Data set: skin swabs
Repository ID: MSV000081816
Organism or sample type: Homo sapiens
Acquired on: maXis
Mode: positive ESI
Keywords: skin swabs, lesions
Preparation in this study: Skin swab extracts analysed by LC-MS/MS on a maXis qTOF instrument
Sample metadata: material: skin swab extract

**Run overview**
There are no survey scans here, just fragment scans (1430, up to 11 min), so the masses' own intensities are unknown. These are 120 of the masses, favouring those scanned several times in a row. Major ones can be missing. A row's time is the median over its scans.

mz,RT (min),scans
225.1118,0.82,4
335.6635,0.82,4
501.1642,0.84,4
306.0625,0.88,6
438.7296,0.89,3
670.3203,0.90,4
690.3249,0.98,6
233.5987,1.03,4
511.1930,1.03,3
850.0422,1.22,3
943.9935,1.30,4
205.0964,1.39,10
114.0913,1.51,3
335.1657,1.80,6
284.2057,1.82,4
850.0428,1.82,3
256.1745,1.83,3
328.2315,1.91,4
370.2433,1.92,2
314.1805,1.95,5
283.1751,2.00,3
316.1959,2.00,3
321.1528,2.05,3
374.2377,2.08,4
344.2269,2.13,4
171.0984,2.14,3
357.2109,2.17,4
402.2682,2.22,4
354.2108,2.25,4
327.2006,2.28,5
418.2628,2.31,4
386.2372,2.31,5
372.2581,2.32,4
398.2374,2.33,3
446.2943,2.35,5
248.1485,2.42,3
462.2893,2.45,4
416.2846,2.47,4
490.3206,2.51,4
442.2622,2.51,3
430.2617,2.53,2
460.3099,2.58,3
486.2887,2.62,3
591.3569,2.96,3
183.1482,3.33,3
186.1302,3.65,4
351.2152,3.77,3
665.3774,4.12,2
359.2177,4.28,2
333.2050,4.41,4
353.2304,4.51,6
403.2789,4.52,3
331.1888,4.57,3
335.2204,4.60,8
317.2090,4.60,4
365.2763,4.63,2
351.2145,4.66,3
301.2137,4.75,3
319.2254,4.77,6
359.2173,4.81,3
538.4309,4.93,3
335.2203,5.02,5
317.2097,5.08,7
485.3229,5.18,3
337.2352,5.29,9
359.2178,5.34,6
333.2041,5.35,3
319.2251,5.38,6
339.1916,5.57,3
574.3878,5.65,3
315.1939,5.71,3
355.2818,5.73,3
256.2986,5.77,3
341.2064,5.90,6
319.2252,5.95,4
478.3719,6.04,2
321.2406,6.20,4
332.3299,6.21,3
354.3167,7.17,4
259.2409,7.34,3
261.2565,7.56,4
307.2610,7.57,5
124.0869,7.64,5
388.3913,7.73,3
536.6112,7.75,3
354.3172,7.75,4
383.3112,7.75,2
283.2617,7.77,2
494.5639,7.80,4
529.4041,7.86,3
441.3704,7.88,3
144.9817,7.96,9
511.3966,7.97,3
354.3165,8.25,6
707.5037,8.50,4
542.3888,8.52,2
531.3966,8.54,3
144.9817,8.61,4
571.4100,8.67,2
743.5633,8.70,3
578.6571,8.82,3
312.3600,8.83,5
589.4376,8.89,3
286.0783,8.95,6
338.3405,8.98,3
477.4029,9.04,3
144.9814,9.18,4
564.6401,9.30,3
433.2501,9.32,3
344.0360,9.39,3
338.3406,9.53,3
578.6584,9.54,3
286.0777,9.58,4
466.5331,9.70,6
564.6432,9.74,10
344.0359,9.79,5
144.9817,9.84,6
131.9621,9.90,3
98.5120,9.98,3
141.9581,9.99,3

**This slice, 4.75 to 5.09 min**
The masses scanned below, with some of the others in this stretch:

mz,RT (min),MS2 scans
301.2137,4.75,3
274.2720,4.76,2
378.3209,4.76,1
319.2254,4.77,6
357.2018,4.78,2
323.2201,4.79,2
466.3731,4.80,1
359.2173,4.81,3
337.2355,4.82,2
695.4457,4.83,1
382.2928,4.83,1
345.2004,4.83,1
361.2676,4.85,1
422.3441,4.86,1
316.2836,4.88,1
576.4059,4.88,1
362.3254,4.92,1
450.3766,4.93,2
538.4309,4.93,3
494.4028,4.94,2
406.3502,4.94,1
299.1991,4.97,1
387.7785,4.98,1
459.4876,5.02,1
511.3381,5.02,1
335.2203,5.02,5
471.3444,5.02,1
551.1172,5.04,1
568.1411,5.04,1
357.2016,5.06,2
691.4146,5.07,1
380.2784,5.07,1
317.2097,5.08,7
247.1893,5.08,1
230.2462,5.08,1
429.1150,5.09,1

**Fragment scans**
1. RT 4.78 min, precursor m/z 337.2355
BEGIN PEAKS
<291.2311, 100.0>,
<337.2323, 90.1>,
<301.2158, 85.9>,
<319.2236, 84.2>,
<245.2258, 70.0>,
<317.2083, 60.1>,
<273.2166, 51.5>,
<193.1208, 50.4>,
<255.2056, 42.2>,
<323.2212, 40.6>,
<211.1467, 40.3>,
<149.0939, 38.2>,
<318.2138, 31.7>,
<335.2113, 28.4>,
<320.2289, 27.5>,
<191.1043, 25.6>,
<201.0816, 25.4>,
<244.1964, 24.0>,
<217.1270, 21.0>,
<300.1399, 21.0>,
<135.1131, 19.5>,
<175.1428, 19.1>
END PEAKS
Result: Neutral losses: H2O to 319.2236, 2 H2O to 301.2158, CH2O2 to 291.2311, CH2O2 + H2O to 273.2166. Tentative formulas, best first: C20H33O4+, score 0.87; C18H34NaO4+, score 0.10. Under C20H33O4+: assigned product ions: 323.2212 C19H31O4+, 319.2236 C20H31O3+, 301.2158 C20H29O2+, 291.2311 C19H31O2+, 245.2258 C18H29+, 193.1208 C12H17O2+, 191.1043 C12H15O2+.

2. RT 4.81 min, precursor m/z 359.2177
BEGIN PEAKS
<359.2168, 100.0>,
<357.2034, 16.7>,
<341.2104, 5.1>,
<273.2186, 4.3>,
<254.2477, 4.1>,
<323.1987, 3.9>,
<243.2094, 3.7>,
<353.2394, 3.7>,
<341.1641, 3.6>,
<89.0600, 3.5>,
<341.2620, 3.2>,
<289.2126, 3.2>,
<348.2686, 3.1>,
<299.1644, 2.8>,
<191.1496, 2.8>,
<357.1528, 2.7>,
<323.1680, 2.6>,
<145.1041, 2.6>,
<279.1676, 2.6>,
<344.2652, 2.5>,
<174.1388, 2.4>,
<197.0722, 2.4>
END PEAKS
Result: Tentative composition C20H32NaO4+. A better scan would help confirm this.

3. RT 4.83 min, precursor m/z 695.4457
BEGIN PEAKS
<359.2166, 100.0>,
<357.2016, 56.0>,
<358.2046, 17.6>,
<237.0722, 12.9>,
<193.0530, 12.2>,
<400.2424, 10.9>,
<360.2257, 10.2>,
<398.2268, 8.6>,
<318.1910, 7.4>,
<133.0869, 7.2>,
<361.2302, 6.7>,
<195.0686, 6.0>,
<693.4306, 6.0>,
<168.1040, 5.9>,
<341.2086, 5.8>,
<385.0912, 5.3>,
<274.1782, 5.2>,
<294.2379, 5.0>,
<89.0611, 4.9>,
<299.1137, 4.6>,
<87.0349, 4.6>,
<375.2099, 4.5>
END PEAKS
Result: Tentative composition C40H64NaO8+. A better scan would help confirm this. (p = 0.84).
Peak formulas, by exact mass:
299.1137 C14H19O7+
359.2166 C20H32NaO4+
361.2302 C20H34NaO4+
385.0912 C18H18NaO8+

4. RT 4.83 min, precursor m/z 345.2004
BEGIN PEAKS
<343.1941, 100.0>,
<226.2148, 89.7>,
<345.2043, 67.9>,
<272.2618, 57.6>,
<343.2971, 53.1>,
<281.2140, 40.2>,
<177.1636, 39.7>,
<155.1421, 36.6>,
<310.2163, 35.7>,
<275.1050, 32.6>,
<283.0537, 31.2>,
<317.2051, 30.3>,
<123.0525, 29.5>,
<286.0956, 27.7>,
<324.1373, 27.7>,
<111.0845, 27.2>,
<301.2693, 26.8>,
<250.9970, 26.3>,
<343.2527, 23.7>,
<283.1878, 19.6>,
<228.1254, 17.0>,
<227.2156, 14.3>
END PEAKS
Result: Tentative composition C19H30NaO4+. This ion alone may not settle the call. Much of the strong signal is not assigned to this ion.

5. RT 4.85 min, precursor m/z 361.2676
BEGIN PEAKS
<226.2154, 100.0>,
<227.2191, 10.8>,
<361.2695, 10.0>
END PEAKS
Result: Tentative composition C18H37N2O5+. A better scan would help confirm this. (p = 0.71).
Structure candidates for C18H36N2O5 [M+H]+, most likely first:
CCCCCCCCCCCC(=O)NCCN(CC(=O)O)C(O)CO: 28%
something else: 72%
Peak formulas, by exact mass:
226.2154 C14H28NO+
361.2695 precursor

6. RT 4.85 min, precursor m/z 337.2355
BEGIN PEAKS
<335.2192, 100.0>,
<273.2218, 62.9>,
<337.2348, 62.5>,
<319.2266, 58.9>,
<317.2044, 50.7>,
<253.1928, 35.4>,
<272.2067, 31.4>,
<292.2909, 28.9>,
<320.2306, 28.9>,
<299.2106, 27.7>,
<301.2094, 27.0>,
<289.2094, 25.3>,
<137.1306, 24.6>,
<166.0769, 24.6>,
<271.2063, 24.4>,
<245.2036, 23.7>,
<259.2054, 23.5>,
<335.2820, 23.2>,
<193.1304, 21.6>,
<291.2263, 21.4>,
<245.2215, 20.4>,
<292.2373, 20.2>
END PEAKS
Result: Likely formula C20H32O4 ([M+H]+, ion C20H33O4+).

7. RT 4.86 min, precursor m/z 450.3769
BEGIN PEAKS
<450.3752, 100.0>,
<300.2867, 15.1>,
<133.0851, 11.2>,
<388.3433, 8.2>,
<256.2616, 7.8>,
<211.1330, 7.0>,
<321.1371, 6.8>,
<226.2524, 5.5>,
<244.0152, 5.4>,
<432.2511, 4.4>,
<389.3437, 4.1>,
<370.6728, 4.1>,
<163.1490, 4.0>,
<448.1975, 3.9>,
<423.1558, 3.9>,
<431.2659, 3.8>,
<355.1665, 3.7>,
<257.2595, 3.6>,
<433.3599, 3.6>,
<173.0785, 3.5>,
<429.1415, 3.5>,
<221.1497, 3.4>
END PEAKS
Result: Fragments with one fitting formula: 163.1490 C12H19+. Tentative formulas, best first: C24H52NO6+, score 0.26.

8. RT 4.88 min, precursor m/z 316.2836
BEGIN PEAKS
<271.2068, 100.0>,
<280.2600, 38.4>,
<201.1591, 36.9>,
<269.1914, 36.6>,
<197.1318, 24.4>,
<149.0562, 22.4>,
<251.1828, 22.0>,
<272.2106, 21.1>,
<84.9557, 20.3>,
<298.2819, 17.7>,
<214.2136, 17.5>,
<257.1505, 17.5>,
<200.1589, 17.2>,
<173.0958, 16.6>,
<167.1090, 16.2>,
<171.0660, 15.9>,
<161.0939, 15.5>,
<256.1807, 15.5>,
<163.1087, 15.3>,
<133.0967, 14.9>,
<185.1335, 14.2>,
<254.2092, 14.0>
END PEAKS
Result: Tentative composition C18H38NO3+. A better scan would help confirm this. Much of the strong signal is not assigned to this ion.

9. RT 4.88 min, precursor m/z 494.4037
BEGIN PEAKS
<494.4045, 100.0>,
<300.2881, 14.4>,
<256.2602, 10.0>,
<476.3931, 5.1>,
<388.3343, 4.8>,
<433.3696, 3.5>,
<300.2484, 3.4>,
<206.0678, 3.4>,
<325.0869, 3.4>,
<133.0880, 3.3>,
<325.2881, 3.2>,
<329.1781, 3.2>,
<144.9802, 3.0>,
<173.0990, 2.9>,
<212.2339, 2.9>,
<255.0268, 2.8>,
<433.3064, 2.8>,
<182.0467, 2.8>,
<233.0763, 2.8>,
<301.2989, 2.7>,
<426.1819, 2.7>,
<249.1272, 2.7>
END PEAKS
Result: Tentative composition C26H56NO7+. A better scan would help confirm this.

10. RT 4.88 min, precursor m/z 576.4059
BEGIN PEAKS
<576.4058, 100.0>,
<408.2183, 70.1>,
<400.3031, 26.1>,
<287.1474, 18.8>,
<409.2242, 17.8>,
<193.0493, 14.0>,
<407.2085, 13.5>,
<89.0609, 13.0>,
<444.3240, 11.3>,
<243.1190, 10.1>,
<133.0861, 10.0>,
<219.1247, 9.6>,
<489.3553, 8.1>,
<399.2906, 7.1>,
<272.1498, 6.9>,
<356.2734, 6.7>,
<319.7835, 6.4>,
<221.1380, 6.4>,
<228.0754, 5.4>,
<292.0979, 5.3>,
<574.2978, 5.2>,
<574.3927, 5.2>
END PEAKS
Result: Tentative composition C30H58NO9+. This spectrum alone may not be enough to confirm it. (p = 0.60).
Peak formulas, by exact mass:
89.0609 C4H9O2+
133.0861 C6H13O3+
193.0493 C10H9O4+
221.1380 C10H21O5+
243.1190 C19H15+
272.1498 C13H22NO5+
287.1474 C14H23O6+
400.3031 C22H42NO5+
408.2183 C18H34NO9+
576.4058 precursor

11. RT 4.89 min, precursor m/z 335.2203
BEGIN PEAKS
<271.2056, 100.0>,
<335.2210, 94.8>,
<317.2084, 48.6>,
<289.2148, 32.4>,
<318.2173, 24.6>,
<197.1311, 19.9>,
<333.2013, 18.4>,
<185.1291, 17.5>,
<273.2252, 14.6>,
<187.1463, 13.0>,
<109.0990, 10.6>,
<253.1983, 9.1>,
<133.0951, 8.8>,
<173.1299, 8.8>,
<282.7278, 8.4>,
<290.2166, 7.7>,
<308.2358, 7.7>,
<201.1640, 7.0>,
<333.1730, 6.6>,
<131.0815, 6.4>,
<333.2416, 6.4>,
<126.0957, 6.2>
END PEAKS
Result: Likely formula C20H30O4 ([M+H]+, ion C20H31O4+). (p = 0.83).
Peak formulas, by exact mass:
187.1463 C14H19+
201.1640 C15H21+
271.2056 C19H27O+ (loss of CH2O2 + H2O)
289.2148 C19H29O2+ (loss of CH2O2)
317.2084 C20H29O3+ (loss of H2O)
335.2210 precursor

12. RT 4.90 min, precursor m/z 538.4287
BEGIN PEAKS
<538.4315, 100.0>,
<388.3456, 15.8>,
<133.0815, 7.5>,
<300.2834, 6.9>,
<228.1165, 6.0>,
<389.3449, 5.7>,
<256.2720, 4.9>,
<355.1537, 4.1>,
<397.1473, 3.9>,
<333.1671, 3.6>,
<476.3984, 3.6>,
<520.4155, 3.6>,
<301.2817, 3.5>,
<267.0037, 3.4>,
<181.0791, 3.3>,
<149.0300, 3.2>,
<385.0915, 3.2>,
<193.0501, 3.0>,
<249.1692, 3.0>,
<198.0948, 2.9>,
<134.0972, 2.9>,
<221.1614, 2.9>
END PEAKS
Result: Tentative composition C28H60NO8+. A better scan would help confirm this.

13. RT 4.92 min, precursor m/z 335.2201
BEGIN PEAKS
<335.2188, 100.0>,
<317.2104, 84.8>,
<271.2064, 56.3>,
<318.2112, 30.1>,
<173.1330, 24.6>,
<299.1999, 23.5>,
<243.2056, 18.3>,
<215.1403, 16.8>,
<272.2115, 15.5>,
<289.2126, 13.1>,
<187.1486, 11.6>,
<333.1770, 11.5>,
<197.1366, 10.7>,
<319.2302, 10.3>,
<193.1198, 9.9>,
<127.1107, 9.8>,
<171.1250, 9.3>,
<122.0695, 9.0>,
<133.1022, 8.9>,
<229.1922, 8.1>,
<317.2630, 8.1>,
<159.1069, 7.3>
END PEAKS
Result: Likely formula C20H30O4 ([M+H]+, ion C20H31O4+). (p = 0.75).
Peak formulas, by exact mass:
127.1107 C8H15O+
133.1022 C10H13+
173.1330 C13H17+
187.1486 C14H19+
193.1198 C12H17O2+
215.1403 C15H19O+
229.1922 C17H25+
271.2064 C19H27O+ (loss of CH2O2 + H2O)
289.2126 C19H29O2+ (loss of CH2O2)
299.1999 C20H27O2+ (loss of 2 H2O)
317.2104 C20H29O3+ (loss of H2O)

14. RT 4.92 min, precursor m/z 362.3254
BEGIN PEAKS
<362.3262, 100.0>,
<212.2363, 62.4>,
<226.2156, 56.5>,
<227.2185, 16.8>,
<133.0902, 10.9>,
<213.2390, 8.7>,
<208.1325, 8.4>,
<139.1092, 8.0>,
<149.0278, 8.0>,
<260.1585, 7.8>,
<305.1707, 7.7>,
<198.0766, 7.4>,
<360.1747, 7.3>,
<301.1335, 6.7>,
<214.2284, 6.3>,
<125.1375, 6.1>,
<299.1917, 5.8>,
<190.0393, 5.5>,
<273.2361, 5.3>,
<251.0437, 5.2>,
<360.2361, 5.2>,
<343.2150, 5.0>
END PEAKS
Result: Tentative composition C20H44NO4+. A better scan would help confirm this.

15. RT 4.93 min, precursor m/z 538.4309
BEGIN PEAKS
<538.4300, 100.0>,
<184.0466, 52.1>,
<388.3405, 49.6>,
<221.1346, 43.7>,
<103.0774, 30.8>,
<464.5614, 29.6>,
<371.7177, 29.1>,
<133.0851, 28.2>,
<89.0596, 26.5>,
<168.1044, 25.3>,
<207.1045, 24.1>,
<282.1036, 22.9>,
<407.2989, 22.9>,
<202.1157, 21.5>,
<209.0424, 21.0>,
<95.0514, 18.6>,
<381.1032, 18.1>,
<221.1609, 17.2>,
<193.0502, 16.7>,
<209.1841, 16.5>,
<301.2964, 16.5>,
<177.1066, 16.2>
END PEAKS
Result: Tentative composition C28H60NO8+. A better scan would help confirm this.

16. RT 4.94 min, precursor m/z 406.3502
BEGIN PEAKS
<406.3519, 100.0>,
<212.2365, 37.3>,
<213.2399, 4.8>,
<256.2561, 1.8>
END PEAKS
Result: Likely formula C22H47NO5 ([M+H]+, ion C22H48NO5+). (p = 0.87).
Structure candidates for C22H47NO5 [M+H]+, most likely first:
CCCCCCCCCCCCNCCOCCOCCOCCOCCO (in silico): 23%
something else: 77%
Peak formulas, by exact mass:
212.2365 C14H30N+
406.3519 precursor

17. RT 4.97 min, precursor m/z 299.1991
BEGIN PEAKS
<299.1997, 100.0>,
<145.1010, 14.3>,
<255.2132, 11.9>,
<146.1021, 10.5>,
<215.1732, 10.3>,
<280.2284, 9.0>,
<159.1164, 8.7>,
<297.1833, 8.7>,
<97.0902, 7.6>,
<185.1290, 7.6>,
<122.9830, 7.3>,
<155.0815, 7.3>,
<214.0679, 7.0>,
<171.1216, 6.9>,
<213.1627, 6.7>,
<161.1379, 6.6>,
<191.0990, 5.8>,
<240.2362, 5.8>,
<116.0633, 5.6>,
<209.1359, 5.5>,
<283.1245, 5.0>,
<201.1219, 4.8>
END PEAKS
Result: Tentative composition C20H27O2+.

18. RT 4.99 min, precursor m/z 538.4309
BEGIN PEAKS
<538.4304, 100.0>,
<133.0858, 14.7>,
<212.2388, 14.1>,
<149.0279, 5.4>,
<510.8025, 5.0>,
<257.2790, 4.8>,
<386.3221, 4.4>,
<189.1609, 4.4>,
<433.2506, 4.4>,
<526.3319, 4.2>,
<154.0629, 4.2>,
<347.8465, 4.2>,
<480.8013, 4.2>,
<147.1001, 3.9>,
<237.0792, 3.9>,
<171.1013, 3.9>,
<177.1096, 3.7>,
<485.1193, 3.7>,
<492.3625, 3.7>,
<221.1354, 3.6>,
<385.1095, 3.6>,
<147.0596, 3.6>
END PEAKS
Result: Tentative composition C28H60NO8+. A better scan would help confirm this.

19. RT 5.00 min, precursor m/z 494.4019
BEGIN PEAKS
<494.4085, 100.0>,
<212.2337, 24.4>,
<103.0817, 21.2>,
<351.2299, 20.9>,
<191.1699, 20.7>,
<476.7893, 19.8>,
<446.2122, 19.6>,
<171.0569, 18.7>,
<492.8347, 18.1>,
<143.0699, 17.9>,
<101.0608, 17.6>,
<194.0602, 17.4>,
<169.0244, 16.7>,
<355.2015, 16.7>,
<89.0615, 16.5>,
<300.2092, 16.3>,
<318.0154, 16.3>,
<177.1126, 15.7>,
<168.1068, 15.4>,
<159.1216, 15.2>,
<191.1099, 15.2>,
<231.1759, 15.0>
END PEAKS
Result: Tentative composition C26H56NO7+. A better scan would help confirm this. Much of the strong signal is not assigned to this ion.

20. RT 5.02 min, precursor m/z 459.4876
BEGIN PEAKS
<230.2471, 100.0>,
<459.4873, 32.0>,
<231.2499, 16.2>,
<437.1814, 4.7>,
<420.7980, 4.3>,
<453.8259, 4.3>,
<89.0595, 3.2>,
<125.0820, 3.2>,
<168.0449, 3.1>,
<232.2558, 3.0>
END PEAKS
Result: Tentative composition C28H63N2O2+. (p = 0.79).
Peak formulas, by exact mass:
230.2471 C14H32NO+
459.4873 precursor

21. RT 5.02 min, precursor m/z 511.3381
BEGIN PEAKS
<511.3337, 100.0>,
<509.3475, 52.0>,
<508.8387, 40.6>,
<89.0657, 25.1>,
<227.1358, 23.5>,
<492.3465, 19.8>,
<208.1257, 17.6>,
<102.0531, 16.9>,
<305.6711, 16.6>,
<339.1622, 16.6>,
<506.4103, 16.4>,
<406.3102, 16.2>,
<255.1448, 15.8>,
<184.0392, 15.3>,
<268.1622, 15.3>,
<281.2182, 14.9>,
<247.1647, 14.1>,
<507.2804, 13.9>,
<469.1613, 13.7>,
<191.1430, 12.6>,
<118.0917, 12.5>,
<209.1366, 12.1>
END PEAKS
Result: Tentative composition C30H48NaO5+. This ion alone may not settle the call. Much of the strong signal is not assigned to this ion.

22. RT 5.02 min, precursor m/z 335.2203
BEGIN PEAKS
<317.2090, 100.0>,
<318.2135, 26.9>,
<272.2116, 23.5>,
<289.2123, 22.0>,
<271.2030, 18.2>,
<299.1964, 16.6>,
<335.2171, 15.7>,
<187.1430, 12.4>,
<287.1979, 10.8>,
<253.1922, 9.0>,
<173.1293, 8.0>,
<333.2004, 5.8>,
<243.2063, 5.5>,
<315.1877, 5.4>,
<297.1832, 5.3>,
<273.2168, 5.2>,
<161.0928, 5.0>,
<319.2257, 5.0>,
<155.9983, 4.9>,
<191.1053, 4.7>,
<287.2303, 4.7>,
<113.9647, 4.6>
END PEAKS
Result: Likely formula C20H30O4 ([M+H]+, ion C20H31O4+). (p = 0.82).
Peak formulas, by exact mass:
191.1053 C12H15O2+
253.1922 C19H25+
271.2030 C19H27O+ (loss of CH2O2 + H2O)
287.1979 C19H27O2+ (loss of CH4O2)
317.2090 C20H29O3+ (loss of H2O)

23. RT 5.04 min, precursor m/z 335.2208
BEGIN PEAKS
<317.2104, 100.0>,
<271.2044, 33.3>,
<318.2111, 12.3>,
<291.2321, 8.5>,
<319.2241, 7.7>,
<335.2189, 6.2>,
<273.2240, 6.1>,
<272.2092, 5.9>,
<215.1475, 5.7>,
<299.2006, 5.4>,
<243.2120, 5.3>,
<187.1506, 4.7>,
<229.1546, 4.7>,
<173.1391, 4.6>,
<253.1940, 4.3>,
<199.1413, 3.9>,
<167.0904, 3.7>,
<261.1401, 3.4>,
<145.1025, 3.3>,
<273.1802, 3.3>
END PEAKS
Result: Likely formula C20H30O4 ([M+H]+, ion C20H31O4+). (p = 0.83).
Peak formulas, by exact mass:
243.2120 C18H27+ (loss of C2H4O4)
253.1940 C19H25+
271.2044 C19H27O+ (loss of CH2O2 + H2O)
273.2240 C19H29O+ (loss of CH2O3)
291.2321 C19H31O2+ (loss of CO2)
299.2006 C20H27O2+ (loss of 2 H2O)
317.2104 C20H29O3+ (loss of H2O)
335.2189 precursor

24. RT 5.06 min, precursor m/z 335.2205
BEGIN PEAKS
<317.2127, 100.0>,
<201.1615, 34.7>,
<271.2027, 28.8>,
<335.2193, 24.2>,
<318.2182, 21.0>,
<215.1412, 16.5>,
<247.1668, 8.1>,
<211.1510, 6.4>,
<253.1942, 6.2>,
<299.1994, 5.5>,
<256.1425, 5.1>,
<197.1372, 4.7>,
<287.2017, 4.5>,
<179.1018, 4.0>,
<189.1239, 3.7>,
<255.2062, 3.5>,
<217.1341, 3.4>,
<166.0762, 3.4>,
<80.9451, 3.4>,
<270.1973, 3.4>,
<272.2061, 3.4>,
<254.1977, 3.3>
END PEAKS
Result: Composition C20H31O4+; not identified further. (p = 0.99).
Peak formulas, by exact mass:
201.1615 C15H21+
215.1412 C15H19O+
247.1668 C16H23O2+ (loss of C4H8O2)
253.1942 C19H25+
271.2027 C19H27O+ (loss of CH2O2 + H2O)
287.2017 C19H27O2+ (loss of CH4O2)
299.1994 C20H27O2+ (loss of 2 H2O)
317.2127 C20H29O3+ (loss of H2O)
335.2193 precursor

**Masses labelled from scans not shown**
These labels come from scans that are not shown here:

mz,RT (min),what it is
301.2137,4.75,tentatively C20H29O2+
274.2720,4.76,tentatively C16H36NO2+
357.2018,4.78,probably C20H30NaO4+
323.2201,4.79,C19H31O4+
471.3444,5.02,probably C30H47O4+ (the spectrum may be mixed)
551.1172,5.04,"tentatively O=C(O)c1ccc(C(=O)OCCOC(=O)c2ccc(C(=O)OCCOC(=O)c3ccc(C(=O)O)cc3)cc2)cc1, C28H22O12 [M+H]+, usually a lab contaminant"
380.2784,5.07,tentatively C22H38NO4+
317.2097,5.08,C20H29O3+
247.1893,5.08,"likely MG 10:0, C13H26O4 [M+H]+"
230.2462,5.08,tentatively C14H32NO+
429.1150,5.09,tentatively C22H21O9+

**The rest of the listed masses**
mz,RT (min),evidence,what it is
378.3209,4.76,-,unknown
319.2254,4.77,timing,probably [M+H-H2O]+ of the molecule that gives 337.2355 (C20H32O4)
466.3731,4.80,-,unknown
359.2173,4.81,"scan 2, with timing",probably [M+Na]+ of the molecule that gives 337.2355 (C20H32O4)
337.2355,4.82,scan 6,probably C20H32O4 [M+H]+
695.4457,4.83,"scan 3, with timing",probably [2M+Na]+ of the molecule that gives 337.2355 (C20H32O4)
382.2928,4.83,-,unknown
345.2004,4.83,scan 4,tentatively C19H30NaO4+ (the spectrum may be mixed)
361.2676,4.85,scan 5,tentatively C18H37N2O5+
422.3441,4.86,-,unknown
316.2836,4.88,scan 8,tentatively C18H38NO3+ (the spectrum may be mixed)
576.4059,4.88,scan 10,tentatively C30H58NO9+
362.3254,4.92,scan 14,"tentatively C20H44NO4+, in a PEG-type series, so probably a contaminant"
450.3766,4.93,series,"likely an ethoxylated polymer, in a series 44.026 Da apart in neutral mass"
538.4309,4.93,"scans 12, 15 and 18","tentatively C28H60NO8+, in a PEG-type series, so probably a contaminant"
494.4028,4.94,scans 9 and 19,"tentatively C26H56NO7+, in a PEG-type series, so probably a contaminant"
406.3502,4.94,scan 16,"probably C22H47NO5 [M+H]+, in a PEG-type series, so probably a contaminant"
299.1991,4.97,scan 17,tentatively C20H27O2+
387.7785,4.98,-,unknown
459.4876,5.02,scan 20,tentatively C28H63N2O2+
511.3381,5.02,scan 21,tentatively C30H48NaO5+ (the spectrum may be mixed)
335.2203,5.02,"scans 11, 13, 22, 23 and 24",probably C20H30O4 [M+H]+
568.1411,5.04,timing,"probably [M+NH4]+ of the molecule that gives 551.1172 (C28H22O12), usually a lab contaminant"
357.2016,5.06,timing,probably [M+Na]+ of the molecule that gives 335.2203 (C20H30O4)
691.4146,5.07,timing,probably [2M+Na]+ of the molecule that gives 335.2203 (C20H30O4)

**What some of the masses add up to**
- At 4.82 min, 4 masses probably come from one molecule, C20H32O4: 337.2355 [M+H]+, 359.2173 [M+Na]+, 319.2254 [M+H-H2O]+ and 695.4457 [2M+Na]+.
- At 5.02 min, 3 masses probably come from one molecule, C20H30O4: 335.2203 [M+H]+, 357.2016 [M+Na]+ and 691.4146 [2M+Na]+.
- At 5.04 min, 2 masses probably come from one molecule, tentatively O=C(O)c1ccc(C(=O)OCCOC(=O)c2ccc(C(=O)OCCOC(=O)c3ccc(C(=O)O)cc3)cc2)cc1 (C28H22O12), usually a lab contaminant: 551.1172 [M+H]+ and 568.1411 [M+NH4]+.